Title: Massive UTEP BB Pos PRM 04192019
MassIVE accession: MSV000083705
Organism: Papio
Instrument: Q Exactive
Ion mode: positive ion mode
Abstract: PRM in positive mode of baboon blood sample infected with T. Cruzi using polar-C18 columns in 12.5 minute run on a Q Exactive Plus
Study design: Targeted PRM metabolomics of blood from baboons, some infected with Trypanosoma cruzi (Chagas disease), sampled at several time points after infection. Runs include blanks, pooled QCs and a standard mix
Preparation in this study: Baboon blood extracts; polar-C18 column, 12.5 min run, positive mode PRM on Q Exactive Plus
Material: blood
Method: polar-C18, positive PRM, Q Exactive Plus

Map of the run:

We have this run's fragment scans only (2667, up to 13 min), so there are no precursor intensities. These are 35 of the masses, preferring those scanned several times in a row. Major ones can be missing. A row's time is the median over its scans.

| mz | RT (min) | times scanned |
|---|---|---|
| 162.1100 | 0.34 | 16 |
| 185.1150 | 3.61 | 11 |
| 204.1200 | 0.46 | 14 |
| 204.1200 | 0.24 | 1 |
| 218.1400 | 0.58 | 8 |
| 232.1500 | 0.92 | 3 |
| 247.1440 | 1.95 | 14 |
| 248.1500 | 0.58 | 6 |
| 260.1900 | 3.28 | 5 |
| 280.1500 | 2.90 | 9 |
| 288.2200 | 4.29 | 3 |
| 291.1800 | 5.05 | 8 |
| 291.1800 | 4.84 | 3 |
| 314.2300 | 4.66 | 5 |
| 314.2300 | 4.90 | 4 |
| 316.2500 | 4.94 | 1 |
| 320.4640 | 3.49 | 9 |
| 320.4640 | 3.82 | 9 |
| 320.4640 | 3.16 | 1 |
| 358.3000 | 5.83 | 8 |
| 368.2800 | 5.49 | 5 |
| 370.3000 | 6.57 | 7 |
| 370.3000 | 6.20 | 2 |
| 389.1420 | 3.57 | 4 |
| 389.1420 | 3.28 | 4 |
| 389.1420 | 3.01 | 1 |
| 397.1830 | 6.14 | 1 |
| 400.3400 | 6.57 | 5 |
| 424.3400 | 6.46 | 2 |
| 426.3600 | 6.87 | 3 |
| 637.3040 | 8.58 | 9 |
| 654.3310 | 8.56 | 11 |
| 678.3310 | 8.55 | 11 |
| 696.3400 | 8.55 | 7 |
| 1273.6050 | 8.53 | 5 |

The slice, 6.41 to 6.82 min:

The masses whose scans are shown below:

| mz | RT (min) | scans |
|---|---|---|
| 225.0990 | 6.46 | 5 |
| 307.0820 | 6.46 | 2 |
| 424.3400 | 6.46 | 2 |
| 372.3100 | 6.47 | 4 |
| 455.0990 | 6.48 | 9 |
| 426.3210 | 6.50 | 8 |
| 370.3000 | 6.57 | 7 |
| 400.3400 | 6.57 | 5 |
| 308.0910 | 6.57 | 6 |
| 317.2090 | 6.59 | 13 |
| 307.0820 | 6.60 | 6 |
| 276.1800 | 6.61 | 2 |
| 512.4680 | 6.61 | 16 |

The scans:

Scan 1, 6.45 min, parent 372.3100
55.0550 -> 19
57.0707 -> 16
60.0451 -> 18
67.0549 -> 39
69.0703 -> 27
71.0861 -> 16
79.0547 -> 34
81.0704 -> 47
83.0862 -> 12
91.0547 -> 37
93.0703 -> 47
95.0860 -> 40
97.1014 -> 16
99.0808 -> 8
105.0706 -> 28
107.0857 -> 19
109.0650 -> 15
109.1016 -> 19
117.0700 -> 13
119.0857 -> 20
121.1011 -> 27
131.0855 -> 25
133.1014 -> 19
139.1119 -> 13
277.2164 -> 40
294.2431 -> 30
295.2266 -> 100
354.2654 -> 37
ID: Ion formula probably C21H42NO4+. A better scan would help confirm this.
Annotated peaks:
  55.0550 = C4H7+
  57.0707 = C4H9+
  60.0451 = C2H6NO+
  67.0549 = C5H7+
  69.0703 = C5H9+
  71.0861 = C5H11+
  79.0547 = C6H7+
  81.0704 = C6H9+
  83.0862 = C6H11+
  91.0547 = C7H7+
  93.0703 = C7H9+
  95.0860 = C7H11+
  97.1014 = C7H13+
  99.0808 = C6H11O+
  105.0706 = C8H9+
  107.0857 = C8H11+
  109.0650 = C7H9O+
  109.1016 = C8H13+
  117.0700 = C9H9+
  119.0857 = C9H11+
  121.1011 = C9H13+
  131.0855 = C10H11+
  133.1014 = C10H13+
  139.1119 = C9H15O+
  277.2164 = C18H29O2+
  294.2431 = C18H32NO2+
  295.2266 = C18H31O3+

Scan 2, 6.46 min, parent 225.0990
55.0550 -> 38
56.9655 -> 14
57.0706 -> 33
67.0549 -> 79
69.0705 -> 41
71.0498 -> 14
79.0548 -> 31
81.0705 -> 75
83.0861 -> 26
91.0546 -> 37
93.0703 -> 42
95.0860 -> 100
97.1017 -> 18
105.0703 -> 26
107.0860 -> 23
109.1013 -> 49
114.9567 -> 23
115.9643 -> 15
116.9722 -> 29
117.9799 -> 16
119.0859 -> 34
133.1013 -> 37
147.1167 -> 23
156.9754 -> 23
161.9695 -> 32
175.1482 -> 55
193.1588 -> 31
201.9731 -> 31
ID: Likely inorganic or metal-containing ion. A better scan would help confirm this.

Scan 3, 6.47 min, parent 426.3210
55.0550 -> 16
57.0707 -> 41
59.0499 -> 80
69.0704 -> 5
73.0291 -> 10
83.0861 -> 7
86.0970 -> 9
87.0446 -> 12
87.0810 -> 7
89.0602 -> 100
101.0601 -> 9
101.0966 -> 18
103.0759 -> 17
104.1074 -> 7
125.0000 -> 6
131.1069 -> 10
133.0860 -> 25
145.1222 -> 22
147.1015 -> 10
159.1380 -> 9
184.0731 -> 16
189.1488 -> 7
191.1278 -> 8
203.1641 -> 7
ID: Ion formula probably C24H44NO5+. A better scan would help confirm this.
Annotated peaks:
  55.0550 = C4H7+
  57.0707 = C4H9+
  59.0499 = C3H7O+
  69.0704 = C5H9+
  73.0291 = C3H5O2+
  83.0861 = C6H11+
  87.0446 = C4H7O2+
  87.0810 = C5H11O+
  101.0601 = C5H9O2+
  101.0966 = C6H13O+
  103.0759 = C5H11O2+
  131.1069 = C7H15O2+
  145.1222 = C8H17O2+
  147.1015 = C7H15O3+
  159.1380 = C9H19O2+
  189.1488 = C10H21O3+
  191.1278 = C9H19O4+
  203.1641 = C11H23O3+

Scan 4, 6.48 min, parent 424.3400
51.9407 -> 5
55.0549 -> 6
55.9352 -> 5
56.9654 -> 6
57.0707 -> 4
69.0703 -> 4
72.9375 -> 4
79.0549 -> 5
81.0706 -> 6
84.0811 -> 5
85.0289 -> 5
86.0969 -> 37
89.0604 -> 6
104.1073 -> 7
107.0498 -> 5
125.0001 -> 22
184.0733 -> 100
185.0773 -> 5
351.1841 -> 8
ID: Small ions: 104.1073 C5H14NO+, 89.0604 C4H9O2+, 86.0969 C5H12N+, 85.0289 C4H5O2+, 84.0811 C5H10N+, 81.0706 C6H9+, 79.0549 C6H7+, 55.0549 C4H7+.

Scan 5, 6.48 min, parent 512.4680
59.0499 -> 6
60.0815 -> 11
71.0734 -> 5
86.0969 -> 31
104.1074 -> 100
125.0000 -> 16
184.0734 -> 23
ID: Formula candidates: C31H62NO4+, score 0.78. If C31H62NO4+: fragments: 104.1074 C5H14NO+, 86.0969 C5H12N+, 60.0815 C3H10N+, 59.0499 C3H7O+.

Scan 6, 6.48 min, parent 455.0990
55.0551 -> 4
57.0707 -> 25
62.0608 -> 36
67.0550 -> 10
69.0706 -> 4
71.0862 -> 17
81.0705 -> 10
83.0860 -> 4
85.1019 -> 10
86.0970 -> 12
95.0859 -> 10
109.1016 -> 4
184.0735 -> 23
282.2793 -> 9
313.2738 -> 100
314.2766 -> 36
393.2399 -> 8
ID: Small ions: 95.0859 C7H11+, 86.0970 C5H12N+, 85.1019 C6H13+, 81.0705 C6H9+, 71.0862 C5H11+, 67.0550 C5H7+, 62.0608 C2H8NO+, 57.0707 C4H9+.

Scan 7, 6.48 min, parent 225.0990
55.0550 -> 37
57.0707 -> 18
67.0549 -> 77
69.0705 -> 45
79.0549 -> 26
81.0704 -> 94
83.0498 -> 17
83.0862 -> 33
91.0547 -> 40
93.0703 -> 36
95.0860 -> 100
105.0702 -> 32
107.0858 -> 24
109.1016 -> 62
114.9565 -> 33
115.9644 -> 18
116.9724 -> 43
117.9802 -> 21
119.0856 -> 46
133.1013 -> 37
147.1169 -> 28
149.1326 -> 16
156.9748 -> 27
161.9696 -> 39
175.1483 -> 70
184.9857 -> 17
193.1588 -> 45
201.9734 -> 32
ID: Likely inorganic or metal-containing ion. A better scan would help confirm this.

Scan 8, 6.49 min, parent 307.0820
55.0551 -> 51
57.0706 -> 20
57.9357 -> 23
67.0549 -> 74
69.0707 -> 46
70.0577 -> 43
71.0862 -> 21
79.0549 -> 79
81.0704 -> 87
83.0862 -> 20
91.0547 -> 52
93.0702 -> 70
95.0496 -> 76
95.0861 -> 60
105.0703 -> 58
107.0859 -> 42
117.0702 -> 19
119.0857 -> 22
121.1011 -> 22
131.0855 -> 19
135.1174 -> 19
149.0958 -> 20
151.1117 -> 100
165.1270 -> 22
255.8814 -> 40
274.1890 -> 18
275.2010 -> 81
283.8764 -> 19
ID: Ion formula probably C15H15O7+. This spectrum alone may not be enough to confirm it.
Annotated peaks:
  55.0551 = C4H7+
  57.0706 = C4H9+
  67.0549 = C5H7+
  69.0707 = C5H9+
  79.0549 = C6H7+
  81.0704 = C6H9+
  91.0547 = C7H7+
  93.0702 = C7H9+
  95.0496 = C6H7O+
  95.0861 = C7H11+
  105.0703 = C8H9+
  107.0859 = C8H11+
  117.0702 = C9H9+
  119.0857 = C9H11+
  131.0855 = C10H11+

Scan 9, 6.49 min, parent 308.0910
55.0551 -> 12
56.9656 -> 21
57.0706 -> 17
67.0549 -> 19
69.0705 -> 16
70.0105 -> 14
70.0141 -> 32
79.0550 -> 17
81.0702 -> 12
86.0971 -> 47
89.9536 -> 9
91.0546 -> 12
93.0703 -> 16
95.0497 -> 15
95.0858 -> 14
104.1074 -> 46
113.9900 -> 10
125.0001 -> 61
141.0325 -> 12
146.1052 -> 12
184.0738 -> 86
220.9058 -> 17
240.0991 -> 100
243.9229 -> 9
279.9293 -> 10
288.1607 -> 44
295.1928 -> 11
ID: Small ions: 104.1074 C5H14NO+, 95.0858 C7H11+, 93.0703 C7H9+, 91.0546 C7H7+, 86.0971 C5H12N+, 81.0702 C6H9+, 79.0550 C6H7+, 69.0705 C5H9+, 67.0549 C5H7+, 57.0706 C4H9+, 55.0551 C4H7+.

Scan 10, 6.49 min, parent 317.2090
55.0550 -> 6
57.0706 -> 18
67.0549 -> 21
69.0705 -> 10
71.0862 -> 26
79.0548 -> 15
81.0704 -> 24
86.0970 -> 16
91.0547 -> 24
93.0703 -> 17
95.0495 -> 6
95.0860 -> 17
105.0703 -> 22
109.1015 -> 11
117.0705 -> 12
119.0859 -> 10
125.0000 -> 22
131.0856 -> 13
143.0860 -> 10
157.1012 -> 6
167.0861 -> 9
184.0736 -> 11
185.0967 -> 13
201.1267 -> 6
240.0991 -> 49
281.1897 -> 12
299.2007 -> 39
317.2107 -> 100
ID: Precursor loses H2O to 299.2007, 2 H2O to 281.1897. Small ions: 143.0860 C11H11+, 119.0859 C9H11+, 117.0705 C9H9+, 109.1015 C8H13+, 105.0703 C8H9+, 95.0860 C7H11+, 93.0703 C7H9+, 91.0547 C7H7+, 86.0970 C5H12N+, 81.0704 C6H9+, 79.0548 C6H7+, 71.0862 C5H11+, 69.0705 C5H9+, 67.0549 C5H7+, 57.0706 C4H9+, 55.0550 C4H7+.

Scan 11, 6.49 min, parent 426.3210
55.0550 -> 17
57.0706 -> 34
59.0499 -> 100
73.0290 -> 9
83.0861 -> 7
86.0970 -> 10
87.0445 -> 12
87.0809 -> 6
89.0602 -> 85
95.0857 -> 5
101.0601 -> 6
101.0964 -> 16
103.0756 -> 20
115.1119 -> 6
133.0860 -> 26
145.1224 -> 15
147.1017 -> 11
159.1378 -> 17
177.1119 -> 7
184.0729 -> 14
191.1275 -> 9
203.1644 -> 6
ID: Ion formula probably C24H44NO5+.
Annotated peaks:
  55.0550 = C4H7+
  57.0706 = C4H9+
  59.0499 = C3H7O+
  73.0290 = C3H5O2+
  83.0861 = C6H11+
  86.0970 = C5H12N+
  87.0445 = C4H7O2+
  87.0809 = C5H11O+
  95.0857 = C7H11+
  101.0601 = C5H9O2+
  101.0964 = C6H13O+
  103.0756 = C5H11O2+
  115.1119 = C7H15O+
  145.1224 = C8H17O2+
  147.1017 = C7H15O3+
  159.1378 = C9H19O2+
  191.1275 = C9H19O4+
  203.1644 = C11H23O3+

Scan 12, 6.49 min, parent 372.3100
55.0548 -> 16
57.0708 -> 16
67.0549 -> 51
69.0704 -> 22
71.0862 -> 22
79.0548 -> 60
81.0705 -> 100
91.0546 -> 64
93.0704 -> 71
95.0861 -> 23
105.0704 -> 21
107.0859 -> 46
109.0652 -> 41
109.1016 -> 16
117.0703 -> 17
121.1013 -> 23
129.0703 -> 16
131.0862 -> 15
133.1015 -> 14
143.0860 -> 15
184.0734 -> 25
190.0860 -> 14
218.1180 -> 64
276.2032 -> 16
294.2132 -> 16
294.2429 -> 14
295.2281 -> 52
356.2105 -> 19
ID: Ion formula probably C21H42NO4+.
Annotated peaks:
  55.0548 = C4H7+
  57.0708 = C4H9+
  67.0549 = C5H7+
  69.0704 = C5H9+
  71.0862 = C5H11+
  79.0548 = C6H7+
  81.0705 = C6H9+
  91.0546 = C7H7+
  93.0704 = C7H9+
  95.0861 = C7H11+
  105.0704 = C8H9+
  107.0859 = C8H11+
  109.0652 = C7H9O+
  109.1016 = C8H13+
  117.0703 = C9H9+
  121.1013 = C9H13+
  129.0703 = C10H9+
  131.0862 = C10H11+
  133.1015 = C10H13+
  143.0860 = C11H11+
  294.2429 = C18H32NO2+
  295.2281 = C18H31O3+

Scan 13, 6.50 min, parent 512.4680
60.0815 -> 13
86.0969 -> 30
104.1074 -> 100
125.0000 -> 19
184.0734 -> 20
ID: Formula candidates: C31H62NO4+, score 0.70. If C31H62NO4+: assigned product ions: 104.1074 C5H14NO+, 86.0969 C5H12N+, 60.0815 C3H10N+.

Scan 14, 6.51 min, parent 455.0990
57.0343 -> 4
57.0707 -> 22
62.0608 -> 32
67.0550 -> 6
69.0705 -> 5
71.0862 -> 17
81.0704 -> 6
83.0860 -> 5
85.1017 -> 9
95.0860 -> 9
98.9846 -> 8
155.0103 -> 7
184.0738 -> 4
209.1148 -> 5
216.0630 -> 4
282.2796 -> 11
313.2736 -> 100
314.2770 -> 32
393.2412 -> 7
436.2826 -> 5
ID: Small ions: 95.0860 C7H11+, 85.1017 C6H13+, 81.0704 C6H9+, 71.0862 C5H11+, 69.0705 C5H9+, 67.0550 C5H7+, 62.0608 C2H8NO+, 57.0707 C4H9+.

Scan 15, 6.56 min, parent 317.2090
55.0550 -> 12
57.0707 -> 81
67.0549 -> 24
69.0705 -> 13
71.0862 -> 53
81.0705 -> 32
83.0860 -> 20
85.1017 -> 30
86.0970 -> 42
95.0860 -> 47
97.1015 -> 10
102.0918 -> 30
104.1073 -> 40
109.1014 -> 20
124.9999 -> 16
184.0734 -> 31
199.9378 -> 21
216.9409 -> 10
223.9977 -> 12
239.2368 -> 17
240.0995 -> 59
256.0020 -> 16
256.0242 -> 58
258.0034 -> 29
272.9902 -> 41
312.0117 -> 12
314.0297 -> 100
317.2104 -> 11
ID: Small ions: 109.1014 C8H13+, 104.1073 C5H14NO+, 97.1015 C7H13+, 95.0860 C7H11+, 86.0970 C5H12N+, 85.1017 C6H13+, 83.0860 C6H11+, 81.0705 C6H9+, 71.0862 C5H11+, 69.0705 C5H9+, 67.0549 C5H7+, 57.0707 C4H9+, 55.0550 C4H7+.

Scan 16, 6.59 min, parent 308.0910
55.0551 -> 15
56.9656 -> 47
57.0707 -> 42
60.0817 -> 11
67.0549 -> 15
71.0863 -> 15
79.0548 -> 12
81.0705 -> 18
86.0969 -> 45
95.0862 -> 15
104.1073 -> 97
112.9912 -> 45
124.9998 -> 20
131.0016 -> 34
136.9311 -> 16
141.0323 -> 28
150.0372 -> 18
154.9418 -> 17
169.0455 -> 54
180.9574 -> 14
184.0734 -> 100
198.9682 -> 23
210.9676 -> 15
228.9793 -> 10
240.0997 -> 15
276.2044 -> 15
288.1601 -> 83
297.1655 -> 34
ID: Small ions: 104.1073 C5H14NO+, 95.0862 C7H11+, 86.0969 C5H12N+, 81.0705 C6H9+, 79.0548 C6H7+, 71.0863 C5H11+, 67.0549 C5H7+, 60.0817 C3H10N+, 57.0707 C4H9+, 55.0551 C4H7+.

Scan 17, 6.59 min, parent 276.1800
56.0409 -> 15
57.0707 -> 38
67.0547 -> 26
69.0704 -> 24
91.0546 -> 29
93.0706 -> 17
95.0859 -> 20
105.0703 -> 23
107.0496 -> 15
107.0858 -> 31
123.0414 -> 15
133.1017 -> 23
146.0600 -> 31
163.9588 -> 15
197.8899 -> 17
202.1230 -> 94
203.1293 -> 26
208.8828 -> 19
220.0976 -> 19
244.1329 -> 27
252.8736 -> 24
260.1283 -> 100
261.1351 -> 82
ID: Ion formula probably C13H26NO5+. A better scan would help confirm this.

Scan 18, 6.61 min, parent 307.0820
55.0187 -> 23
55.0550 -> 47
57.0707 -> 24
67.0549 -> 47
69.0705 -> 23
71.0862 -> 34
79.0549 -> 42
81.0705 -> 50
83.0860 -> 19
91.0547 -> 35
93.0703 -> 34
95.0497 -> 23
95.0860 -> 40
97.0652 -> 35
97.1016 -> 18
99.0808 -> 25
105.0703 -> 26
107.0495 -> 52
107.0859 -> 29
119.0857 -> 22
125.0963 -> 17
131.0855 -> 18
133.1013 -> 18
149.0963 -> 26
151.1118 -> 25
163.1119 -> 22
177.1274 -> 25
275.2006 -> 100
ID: Small ions: 119.0857 C9H11+, 107.0859 C8H11+, 105.0703 C8H9+, 97.1016 C7H13+, 95.0860 C7H11+, 93.0703 C7H9+, 91.0547 C7H7+, 83.0860 C6H11+, 81.0705 C6H9+, 79.0549 C6H7+, 71.0862 C5H11+, 69.0705 C5H9+, 67.0549 C5H7+, 57.0707 C4H9+, 55.0550 C4H7+, 55.0187 C3H3O+.

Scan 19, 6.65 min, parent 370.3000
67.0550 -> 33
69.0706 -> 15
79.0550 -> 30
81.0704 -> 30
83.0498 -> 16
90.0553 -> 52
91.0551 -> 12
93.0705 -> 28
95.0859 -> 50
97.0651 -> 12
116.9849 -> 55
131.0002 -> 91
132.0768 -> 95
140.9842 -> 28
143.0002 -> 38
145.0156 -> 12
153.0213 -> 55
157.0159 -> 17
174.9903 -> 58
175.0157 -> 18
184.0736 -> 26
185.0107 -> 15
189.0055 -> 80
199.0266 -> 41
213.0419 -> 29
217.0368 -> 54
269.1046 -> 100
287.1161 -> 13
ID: Small ions: 95.0859 C7H11+, 93.0705 C7H9+, 91.0551 C7H7+, 90.0553 C3H8NO2+, 81.0704 C6H9+, 79.0550 C6H7+, 69.0706 C5H9+, 67.0550 C5H7+.

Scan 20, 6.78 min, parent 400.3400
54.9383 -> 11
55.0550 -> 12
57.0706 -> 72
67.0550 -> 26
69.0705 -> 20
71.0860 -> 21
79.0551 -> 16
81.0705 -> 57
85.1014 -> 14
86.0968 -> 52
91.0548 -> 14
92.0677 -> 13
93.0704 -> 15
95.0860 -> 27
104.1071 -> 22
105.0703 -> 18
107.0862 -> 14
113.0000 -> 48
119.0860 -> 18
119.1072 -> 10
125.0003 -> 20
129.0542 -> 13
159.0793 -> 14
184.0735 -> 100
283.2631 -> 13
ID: Small ions: 119.1072 C6H15O2+, 119.0860 C9H11+, 107.0862 C8H11+, 105.0703 C8H9+, 104.1071 C5H14NO+, 95.0860 C7H11+, 93.0704 C7H9+, 91.0548 C7H7+, 86.0968 C5H12N+, 85.1014 C6H13+, 81.0705 C6H9+, 79.0551 C6H7+, 71.0860 C5H11+, 69.0705 C5H9+, 67.0550 C5H7+, 57.0706 C4H9+, 55.0550 C4H7+.

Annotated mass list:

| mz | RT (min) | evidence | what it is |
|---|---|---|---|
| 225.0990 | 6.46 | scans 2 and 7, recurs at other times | probably an inorganic or metal-containing ion (perhaps background, or a peak's tail) |
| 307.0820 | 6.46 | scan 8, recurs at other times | tentatively C15H15O7+ (perhaps background, or a peak's tail) |
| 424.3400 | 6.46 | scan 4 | not assigned |
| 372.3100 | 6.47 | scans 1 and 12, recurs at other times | tentatively C21H42NO4+ (perhaps background, or a peak's tail) |
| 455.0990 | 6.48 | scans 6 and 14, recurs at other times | not assigned (perhaps background, or a peak's tail) |
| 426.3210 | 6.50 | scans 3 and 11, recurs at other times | tentatively C24H44NO5+ (perhaps background, or a peak's tail) |
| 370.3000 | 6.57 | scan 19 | not assigned |
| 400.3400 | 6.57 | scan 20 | not assigned |
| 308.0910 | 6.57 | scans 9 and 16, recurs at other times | not assigned (perhaps background, or a peak's tail) |
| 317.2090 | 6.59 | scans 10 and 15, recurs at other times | not assigned (perhaps background, or a peak's tail) |
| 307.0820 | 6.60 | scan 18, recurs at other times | not assigned (perhaps background, or a peak's tail) |
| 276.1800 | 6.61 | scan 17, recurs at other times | tentatively C13H26NO5+ (perhaps background, or a peak's tail) |
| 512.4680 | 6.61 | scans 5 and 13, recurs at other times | not assigned (perhaps background, or a peak's tail) |